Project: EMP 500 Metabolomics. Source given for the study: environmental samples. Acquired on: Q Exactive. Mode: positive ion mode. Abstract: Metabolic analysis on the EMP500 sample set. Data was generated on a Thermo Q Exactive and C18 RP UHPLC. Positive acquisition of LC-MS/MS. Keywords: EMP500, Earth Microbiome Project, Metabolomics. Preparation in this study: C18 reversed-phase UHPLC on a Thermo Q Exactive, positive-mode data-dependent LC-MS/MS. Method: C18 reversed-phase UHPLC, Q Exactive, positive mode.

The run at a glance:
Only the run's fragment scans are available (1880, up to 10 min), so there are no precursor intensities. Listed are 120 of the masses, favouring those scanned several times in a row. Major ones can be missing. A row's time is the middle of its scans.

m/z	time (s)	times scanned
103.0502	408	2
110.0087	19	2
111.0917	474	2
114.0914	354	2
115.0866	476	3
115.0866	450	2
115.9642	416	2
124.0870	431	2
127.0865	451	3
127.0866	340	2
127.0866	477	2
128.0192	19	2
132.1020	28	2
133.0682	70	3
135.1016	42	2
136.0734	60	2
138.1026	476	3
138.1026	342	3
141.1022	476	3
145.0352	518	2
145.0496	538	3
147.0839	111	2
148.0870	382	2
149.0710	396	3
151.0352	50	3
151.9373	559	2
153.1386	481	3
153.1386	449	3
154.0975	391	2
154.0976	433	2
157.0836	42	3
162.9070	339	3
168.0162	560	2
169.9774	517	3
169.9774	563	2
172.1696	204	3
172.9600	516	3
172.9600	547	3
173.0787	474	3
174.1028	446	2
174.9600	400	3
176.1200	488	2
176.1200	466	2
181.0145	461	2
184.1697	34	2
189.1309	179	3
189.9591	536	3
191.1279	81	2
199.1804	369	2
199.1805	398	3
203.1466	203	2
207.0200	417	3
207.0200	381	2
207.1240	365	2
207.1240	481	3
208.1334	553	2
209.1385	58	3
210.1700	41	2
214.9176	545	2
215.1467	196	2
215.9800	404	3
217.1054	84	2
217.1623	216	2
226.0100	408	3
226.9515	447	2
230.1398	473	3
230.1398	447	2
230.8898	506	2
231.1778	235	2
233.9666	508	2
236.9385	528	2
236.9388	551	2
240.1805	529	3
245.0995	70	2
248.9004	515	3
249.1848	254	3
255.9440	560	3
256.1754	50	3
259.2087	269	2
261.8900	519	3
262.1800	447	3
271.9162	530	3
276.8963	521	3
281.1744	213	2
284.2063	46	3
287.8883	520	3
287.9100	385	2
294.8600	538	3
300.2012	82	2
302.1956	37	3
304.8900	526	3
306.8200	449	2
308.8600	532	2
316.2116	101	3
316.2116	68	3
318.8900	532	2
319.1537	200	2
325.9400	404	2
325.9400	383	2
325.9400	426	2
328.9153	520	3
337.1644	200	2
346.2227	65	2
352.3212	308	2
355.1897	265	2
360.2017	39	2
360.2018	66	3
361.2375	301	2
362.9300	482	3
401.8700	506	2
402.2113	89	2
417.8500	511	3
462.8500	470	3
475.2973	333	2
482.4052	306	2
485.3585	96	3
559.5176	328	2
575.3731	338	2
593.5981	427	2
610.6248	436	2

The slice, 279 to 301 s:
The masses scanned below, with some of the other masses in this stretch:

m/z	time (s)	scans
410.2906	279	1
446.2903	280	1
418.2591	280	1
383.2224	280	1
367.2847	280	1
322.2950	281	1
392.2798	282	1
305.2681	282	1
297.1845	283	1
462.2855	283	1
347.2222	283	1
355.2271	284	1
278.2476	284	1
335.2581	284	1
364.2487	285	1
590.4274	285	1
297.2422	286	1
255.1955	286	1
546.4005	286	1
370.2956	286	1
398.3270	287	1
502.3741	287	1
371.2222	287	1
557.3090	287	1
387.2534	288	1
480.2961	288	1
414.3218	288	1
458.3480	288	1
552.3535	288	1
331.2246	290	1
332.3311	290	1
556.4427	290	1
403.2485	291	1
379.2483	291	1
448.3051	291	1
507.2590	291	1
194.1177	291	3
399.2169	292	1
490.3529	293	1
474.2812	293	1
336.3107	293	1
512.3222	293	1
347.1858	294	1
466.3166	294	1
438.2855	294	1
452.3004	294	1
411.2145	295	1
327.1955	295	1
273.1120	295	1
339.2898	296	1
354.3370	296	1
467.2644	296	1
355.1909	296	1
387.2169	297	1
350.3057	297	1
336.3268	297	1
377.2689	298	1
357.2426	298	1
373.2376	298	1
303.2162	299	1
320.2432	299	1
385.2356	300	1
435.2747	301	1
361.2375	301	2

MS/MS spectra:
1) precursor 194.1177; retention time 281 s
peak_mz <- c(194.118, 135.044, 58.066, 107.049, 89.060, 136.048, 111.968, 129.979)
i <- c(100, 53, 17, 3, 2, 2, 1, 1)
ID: Neutral losses: C3H9N to 135.044. Peaks explained: 135.044 C8H7O2+, 107.049 C7H7O+, 58.066 C3H8N+. C11H16NO2+; most likely C11H16NO2 as [M]+. No structure assigned.
Ranked candidates for C11H16NO2 [M]+:
(4-carboxyphenyl)methyl-trimethylazanium, C[N+](C)(C)Cc1ccc(C(=O)O)cc1: 0.57
(3-carboxyphenyl)methyl-trimethylazanium, C[N+](C)(C)Cc1cccc(C(=O)O)c1: 0.06
other: 0.37

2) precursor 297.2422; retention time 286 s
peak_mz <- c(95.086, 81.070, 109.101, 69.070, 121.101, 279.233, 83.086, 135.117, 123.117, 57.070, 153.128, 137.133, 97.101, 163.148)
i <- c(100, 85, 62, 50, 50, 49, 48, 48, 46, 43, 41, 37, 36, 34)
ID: Neutral losses: H2O to 279.233. Assigned ions: 109.101 C8H13+, 95.086 C7H11+, 81.070 C6H9+. Likely the lipid FA 18:2;O (C18H32O3, [M+H]+).

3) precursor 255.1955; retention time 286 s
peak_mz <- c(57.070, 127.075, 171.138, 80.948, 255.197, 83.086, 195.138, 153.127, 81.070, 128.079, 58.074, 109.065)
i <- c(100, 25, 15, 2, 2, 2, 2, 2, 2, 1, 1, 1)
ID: Fragment formulas: 171.138 C10H19O2+, 127.075 C7H11O2+, 57.070 C4H9+. The ion is C15H27O3+.

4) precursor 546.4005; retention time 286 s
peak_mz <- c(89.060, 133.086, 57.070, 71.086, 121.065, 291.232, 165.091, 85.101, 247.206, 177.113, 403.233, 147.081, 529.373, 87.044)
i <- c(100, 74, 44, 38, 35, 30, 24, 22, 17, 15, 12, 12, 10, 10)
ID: Neutral losses: NH3 to 529.373. Assigned ions: 291.232 C19H31O2+, 121.065 C8H9O+, 71.086 C5H11+, 57.070 C4H9+. Tentatively CCCCCCCCCc1ccc(OCCOCCOCCOCCOCCOCCOCCO)cc1 (C29H52O8, [M+NH4]+). Likely class: Phenol ethers.
Ranked candidates for C29H52O8 [M+NH4]+:
CCCCCCCCCc1ccc(OCCOCCOCCOCCOCCOCCOCCO)cc1: 0.55
CCCCCCC(C)(C)c1ccc(OCCOCCOCCOCCOCCOCCOCCO)cc1: 0.09
CCC(C)CCC(CC)c1ccc(OCCOCCOCCOCCOCCOCCOCCO)cc1: 0.04
other: 0.32

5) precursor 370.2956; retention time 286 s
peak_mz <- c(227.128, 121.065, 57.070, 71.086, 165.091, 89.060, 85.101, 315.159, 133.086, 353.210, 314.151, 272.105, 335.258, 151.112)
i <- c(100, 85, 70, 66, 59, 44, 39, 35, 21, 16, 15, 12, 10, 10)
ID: Peaks explained: 227.128 C12H19O4+, 165.091 C10H13O2+, 121.065 C8H9O+, 85.101 C6H13+, 71.086 C5H11+, 57.070 C4H9+. C21H40NO4+; most likely C21H36O4 as [M+NH4]+. No structure assigned. Likely class: Phenol ethers.

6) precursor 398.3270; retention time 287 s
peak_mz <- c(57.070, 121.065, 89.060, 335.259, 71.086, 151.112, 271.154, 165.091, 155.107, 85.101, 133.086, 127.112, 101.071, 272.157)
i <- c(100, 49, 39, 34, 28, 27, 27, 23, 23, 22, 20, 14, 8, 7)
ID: Peaks explained: 121.065 C8H9O+, 57.070 C4H9+. C23H44NO4+; most likely C23H40O4 as [M+NH4]+. No structure assigned.
Ranked candidates for C23H40O4 [M+NH4]+:
2-[2-[2-(4-undecylphenoxy)ethoxy]ethoxy]ethanol, CCCCCCCCCCCc1ccc(OCCOCCOCCO)cc1: 0.12
CCCCCCCCCCCOCCOCCOCCOc1ccccc1 (in silico): 0.07
other: 0.81

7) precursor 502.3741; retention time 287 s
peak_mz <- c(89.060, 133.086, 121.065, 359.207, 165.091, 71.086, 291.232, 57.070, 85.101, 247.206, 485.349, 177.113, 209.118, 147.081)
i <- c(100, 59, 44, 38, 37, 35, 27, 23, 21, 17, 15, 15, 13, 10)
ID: Neutral losses: NH3 to 485.349. Peaks explained: 359.207 C18H31O7+, 121.065 C8H9O+. C27H52NO7+; most likely C27H48O7 as [M+NH4]+. No structure assigned. Likely class: Benzene and substituted derivatives.
Ranked candidates for C27H48O7 [M+NH4]+:
CCCCCCC(C)(C)c1ccc(OCCOCCOCCOCCOCCOCCO)cc1: 0.21
CCCCCCCCCc1ccc(OCCOCCOCCOCCOCCOCCO)cc1: 0.14
other: 0.65

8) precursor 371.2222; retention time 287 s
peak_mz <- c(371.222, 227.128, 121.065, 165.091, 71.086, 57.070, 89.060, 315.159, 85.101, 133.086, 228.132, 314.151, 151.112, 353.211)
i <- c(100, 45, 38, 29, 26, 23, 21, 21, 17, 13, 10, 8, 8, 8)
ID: Fragment formulas: 315.159 C19H23O4+, 227.128 C12H19O4+, 165.091 C10H13O2+, 121.065 C8H9O+, 71.086 C5H11+, 57.070 C4H9+. Best ion formula, uncertain: C23H31O4+.

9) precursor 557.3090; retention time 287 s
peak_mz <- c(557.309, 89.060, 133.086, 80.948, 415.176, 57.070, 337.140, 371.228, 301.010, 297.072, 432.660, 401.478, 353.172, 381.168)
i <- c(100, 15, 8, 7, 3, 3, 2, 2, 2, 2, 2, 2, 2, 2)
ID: By mass alone: 89.060 C4H9O2+, 57.070 C4H9+. Possible markers: 89.060 (polyethylene glycol unit). No confident formula. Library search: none.

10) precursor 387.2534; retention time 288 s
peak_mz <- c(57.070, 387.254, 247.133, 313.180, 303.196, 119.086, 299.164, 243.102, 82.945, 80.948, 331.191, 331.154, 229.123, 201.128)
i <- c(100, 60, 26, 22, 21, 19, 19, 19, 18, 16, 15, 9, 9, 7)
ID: Neutral losses: C4H8 to 331.191. C24H35O4+; most likely C24H34O4 as [M+H]+. No structure assigned. This scan alone may not settle the call.

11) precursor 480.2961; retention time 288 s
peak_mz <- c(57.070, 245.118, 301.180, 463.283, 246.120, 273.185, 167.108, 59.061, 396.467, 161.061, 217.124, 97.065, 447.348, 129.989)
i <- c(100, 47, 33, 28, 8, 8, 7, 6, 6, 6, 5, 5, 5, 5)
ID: Best ion formula, uncertain: C26H42NO7+. This scan alone may not settle the call.

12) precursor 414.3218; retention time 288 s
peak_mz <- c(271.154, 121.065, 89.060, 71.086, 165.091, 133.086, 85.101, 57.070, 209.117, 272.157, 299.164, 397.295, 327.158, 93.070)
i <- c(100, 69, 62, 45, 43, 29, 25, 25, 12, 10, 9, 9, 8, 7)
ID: Peaks explained: 271.154 C14H23O5+, 165.091 C10H13O2+, 121.065 C8H9O+, 85.101 C6H13+, 71.086 C5H11+, 57.070 C4H9+. C23H44NO5+; most likely C23H40O5 as [M+NH4]+. No structure assigned.

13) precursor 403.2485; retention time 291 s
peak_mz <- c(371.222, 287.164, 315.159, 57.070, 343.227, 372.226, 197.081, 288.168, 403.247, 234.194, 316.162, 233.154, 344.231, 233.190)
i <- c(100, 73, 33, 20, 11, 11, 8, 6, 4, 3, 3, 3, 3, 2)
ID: Fragment formulas: 371.222 C23H31O4+, 287.164 C18H23O3+. C24H35O5+; most likely C24H34O5 as [M+H]+. No structure assigned.

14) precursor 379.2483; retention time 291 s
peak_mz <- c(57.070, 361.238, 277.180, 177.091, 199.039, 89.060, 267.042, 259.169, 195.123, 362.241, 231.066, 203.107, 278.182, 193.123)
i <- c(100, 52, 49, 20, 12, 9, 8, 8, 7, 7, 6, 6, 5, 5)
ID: Assigned ions: 361.238 C22H33O4+, 277.180 C17H25O3+, 259.169 C17H23O2+, 195.123 C8H19O5+, 177.091 C11H13O2+, 57.070 C4H9+. The ion is C22H35O5+.

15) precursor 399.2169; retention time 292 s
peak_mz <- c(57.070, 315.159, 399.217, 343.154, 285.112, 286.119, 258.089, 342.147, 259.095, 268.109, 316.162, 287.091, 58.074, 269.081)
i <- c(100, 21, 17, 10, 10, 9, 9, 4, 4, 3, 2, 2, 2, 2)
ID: Assigned product ions: 343.154 C20H23O5+, 315.159 C19H23O4+, 285.112 C17H17O4+, 57.070 C4H9+. The ion is C24H31O5+.

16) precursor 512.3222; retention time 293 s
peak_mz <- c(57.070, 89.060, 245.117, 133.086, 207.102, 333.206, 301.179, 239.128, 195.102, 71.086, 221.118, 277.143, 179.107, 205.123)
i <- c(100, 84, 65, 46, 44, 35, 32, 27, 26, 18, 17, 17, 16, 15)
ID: C27H46NO8+; most likely C27H42O8 as [M+NH4]+. No structure assigned. This scan alone may not settle the call.

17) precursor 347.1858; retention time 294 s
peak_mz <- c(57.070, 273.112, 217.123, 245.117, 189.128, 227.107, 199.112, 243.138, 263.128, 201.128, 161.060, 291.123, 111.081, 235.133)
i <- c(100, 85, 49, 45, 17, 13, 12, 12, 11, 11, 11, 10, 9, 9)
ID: Fragment formulas: 273.112 C16H17O4+, 245.117 C15H17O3+, 217.123 C14H17O2+, 57.070 C4H9+. The ion is C20H27O5+.

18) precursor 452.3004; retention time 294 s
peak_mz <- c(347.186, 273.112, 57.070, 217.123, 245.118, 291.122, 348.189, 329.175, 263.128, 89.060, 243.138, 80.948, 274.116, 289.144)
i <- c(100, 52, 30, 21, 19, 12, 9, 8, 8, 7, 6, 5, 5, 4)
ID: Peaks explained: 245.118 C15H17O3+, 217.123 C14H17O2+, 57.070 C4H9+. C25H42NO6+; most likely C25H38O6 as [M+NH4]+. No structure assigned. Much of the strong signal is not assigned to this ion.

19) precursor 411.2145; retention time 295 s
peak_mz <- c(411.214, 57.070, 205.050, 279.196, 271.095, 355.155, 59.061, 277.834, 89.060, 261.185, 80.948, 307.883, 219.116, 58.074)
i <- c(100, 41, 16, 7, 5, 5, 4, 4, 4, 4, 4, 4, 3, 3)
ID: Best ion formula, uncertain: C23H32NaO5+. This ion alone may not settle the call.

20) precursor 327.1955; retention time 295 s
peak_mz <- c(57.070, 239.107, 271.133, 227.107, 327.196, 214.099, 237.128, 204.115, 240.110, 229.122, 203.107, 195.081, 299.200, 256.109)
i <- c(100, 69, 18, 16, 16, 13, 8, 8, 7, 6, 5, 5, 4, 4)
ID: Assigned product ions: 271.133 C17H19O3+, 239.107 C16H15O2+, 227.107 C15H15O2+, 57.070 C4H9+. The ion is C21H27O3+.

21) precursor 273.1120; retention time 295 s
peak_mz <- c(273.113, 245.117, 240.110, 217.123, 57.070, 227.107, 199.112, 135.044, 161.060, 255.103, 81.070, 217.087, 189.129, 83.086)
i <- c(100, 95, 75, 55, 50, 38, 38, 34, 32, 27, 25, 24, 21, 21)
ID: Assigned ions: 245.117 C15H17O3+, 227.107 C15H15O2+, 217.123 C14H17O2+, 57.070 C4H9+. The ion is C16H17O4+.

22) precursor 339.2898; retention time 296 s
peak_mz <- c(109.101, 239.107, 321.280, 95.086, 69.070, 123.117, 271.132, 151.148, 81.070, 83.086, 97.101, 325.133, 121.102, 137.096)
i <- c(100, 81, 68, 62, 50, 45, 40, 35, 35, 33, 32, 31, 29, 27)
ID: The ion is C21H39O3+.

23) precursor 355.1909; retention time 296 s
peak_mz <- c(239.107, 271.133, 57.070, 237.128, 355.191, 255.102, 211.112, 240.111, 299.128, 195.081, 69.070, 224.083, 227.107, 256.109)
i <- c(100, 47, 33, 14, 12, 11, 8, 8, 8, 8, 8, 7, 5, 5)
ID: Fragment formulas: 271.133 C17H19O3+, 239.107 C16H15O2+, 237.128 C17H17O+, 57.070 C4H9+. The ion is C22H27O4+.

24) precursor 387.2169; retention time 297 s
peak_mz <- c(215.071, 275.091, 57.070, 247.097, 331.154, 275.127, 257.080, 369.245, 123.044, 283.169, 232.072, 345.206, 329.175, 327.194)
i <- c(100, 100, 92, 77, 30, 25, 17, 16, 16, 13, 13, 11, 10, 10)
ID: Fragment formulas: 275.091 C15H15O5+, 247.097 C14H15O4+, 215.071 C13H11O3+, 57.070 C4H9+. The ion is C23H31O5+.

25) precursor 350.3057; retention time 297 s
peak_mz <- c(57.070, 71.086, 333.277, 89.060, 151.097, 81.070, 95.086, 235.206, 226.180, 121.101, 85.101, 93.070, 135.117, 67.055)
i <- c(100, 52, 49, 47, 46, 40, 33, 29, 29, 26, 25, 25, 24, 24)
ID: Fragment formulas: 235.206 C16H27O+, 226.180 C13H24NO2+, 95.086 C7H11+, 81.070 C6H9+, 71.086 C5H11+, 57.070 C4H9+. The ion is C22H40NO2+.

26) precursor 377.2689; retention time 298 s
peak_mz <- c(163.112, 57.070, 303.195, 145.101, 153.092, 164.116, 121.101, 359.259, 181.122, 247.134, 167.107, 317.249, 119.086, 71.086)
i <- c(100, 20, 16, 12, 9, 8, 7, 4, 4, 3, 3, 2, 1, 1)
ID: Fragments: 303.195 C19H27O3+, 163.112 C11H15O+, 153.092 C9H13O2+, 145.101 C11H13+, 121.101 C9H13+, 57.070 C4H9+. The ion is C23H37O4+.

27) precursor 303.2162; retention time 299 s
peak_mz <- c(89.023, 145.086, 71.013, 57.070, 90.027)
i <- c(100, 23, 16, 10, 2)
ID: Fragments: 145.086 C7H13O3+, 89.023 C3H5O3+, 71.013 C3H3O2+. Tentatively dibutyl 2-butoxybutanedioate, CCCCOC(=O)CC(OCCCC)C(=O)OCCCC (C16H30O5, [M+H]+).
Ranked candidates for C16H30O5 [M+H]+:
dibutyl 2-butoxybutanedioate, CCCCOC(=O)CC(OCCCC)C(=O)OCCCC: 0.60
bis(2-methylpropyl) 2-(2-methylpropoxy)butanedioate, CC(C)COC(=O)CC(OCC(C)C)C(=O)OCC(C)C: 0.09
other: 0.31

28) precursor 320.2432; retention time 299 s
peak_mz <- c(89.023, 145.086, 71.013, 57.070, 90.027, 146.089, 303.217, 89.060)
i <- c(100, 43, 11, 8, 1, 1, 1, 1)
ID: Appears at about the same time as scan 27, and the two masses fit one molecule, C16H30O5, as [M+H]+ there and [M+NH4]+ here. That would make the ion C16H34NO5+.

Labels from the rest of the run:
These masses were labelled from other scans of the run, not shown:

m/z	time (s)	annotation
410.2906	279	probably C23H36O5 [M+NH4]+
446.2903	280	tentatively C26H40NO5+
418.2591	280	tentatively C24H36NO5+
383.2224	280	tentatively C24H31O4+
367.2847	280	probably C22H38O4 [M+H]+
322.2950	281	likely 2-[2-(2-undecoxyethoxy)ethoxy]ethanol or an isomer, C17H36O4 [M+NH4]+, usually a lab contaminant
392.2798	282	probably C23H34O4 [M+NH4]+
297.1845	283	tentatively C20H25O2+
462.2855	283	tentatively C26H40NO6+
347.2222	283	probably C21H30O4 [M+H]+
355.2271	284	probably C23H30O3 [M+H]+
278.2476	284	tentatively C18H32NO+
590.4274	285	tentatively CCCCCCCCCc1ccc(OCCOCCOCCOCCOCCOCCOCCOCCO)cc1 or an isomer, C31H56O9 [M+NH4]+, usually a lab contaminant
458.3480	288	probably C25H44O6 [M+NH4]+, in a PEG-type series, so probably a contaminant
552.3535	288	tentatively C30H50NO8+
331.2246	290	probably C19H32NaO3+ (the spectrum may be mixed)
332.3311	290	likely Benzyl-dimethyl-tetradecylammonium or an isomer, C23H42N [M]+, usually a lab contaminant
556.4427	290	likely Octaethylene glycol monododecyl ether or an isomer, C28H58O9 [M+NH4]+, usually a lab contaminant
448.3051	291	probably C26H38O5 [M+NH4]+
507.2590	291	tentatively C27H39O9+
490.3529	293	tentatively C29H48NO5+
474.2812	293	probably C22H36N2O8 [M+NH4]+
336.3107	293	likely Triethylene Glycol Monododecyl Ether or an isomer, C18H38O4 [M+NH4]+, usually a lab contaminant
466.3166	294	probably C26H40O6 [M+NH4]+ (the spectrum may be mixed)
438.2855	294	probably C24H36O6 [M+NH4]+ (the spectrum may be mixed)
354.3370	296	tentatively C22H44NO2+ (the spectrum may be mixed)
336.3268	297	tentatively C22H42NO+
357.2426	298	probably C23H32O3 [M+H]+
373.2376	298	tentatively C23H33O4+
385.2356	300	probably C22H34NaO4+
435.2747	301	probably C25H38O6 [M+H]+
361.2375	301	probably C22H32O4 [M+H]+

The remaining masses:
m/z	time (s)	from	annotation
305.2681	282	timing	probably [M+H]+ of the molecule that gives 322.2950 (likely 2-[2-(2-undecoxyethoxy)ethoxy]ethanol or an isomer), usually a lab contaminant
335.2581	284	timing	probably [M+H-H2O]+ of the molecule that gives 370.2956 (C21H36O4), in a PEG-type series, so probably a contaminant
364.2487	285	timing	probably [M+NH4]+ of the molecule that gives 347.2222 (C21H30O4)
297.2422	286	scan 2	likely FA 18:2;O, C18H32O3 [M+H]+
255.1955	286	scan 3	C15H27O3+
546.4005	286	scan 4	tentatively CCCCCCCCCc1ccc(OCCOCCOCCOCCOCCOCCOCCO)cc1, C29H52O8 [M+NH4]+, usually a lab contaminant
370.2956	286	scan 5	probably C21H36O4 [M+NH4]+, in a PEG-type series, so probably a contaminant
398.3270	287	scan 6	probably C23H40O4 [M+NH4]+
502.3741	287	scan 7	probably C27H48O7 [M+NH4]+, in a PEG-type series, so probably a contaminant
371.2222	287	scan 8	tentatively C23H31O4+
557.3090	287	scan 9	unknown
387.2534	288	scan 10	probably C24H34O4 [M+H]+
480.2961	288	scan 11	tentatively C26H42NO7+
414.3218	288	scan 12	probably C23H40O5 [M+NH4]+, in a PEG-type series, so probably a contaminant
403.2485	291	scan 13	probably C24H34O5 [M+H]+
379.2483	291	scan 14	C22H35O5+
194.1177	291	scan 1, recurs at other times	probably C11H16NO2 [M]+ (perhaps background, or a peak's tail)
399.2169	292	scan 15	C24H31O5+
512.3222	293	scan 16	probably C27H42O8 [M+NH4]+
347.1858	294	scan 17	C20H27O5+
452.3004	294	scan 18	probably C25H38O6 [M+NH4]+ (the spectrum may be mixed)
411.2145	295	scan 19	tentatively C23H32NaO5+
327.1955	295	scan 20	C21H27O3+
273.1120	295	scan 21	C16H17O4+
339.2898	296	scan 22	C21H39O3+
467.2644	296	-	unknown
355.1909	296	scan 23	C22H27O4+
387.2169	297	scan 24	C23H31O5+
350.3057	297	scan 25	C22H40NO2+
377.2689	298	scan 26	C23H37O4+
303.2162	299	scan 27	tentatively dibutyl 2-butoxybutanedioate, C16H30O5 [M+H]+, usually a lab contaminant
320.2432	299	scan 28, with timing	probably [M+NH4]+ of the molecule that gives 303.2162 (tentatively dibutyl 2-butoxybutanedioate), usually a lab contaminant

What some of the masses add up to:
- At 281 s, 2 masses probably come from one molecule, likely 2-[2-(2-undecoxyethoxy)ethoxy]ethanol or an isomer (C17H36O4), usually a lab contaminant: 322.2950 [M+NH4]+ and 305.2681 [M+H]+.
- At 283 s, 2 masses probably come from one molecule, C21H30O4: 347.2222 [M+H]+ and 364.2487 [M+NH4]+.
- At 286 s, 2 masses probably come from one molecule, C21H36O4, in a PEG-type series, so probably a contaminant: 370.2956 [M+NH4]+ and 335.2581 [M+H-H2O]+.
- At 299 s, 2 masses probably come from one molecule, tentatively dibutyl 2-butoxybutanedioate (C16H30O5), usually a lab contaminant: 303.2162 [M+H]+ and 320.2432 [M+NH4]+.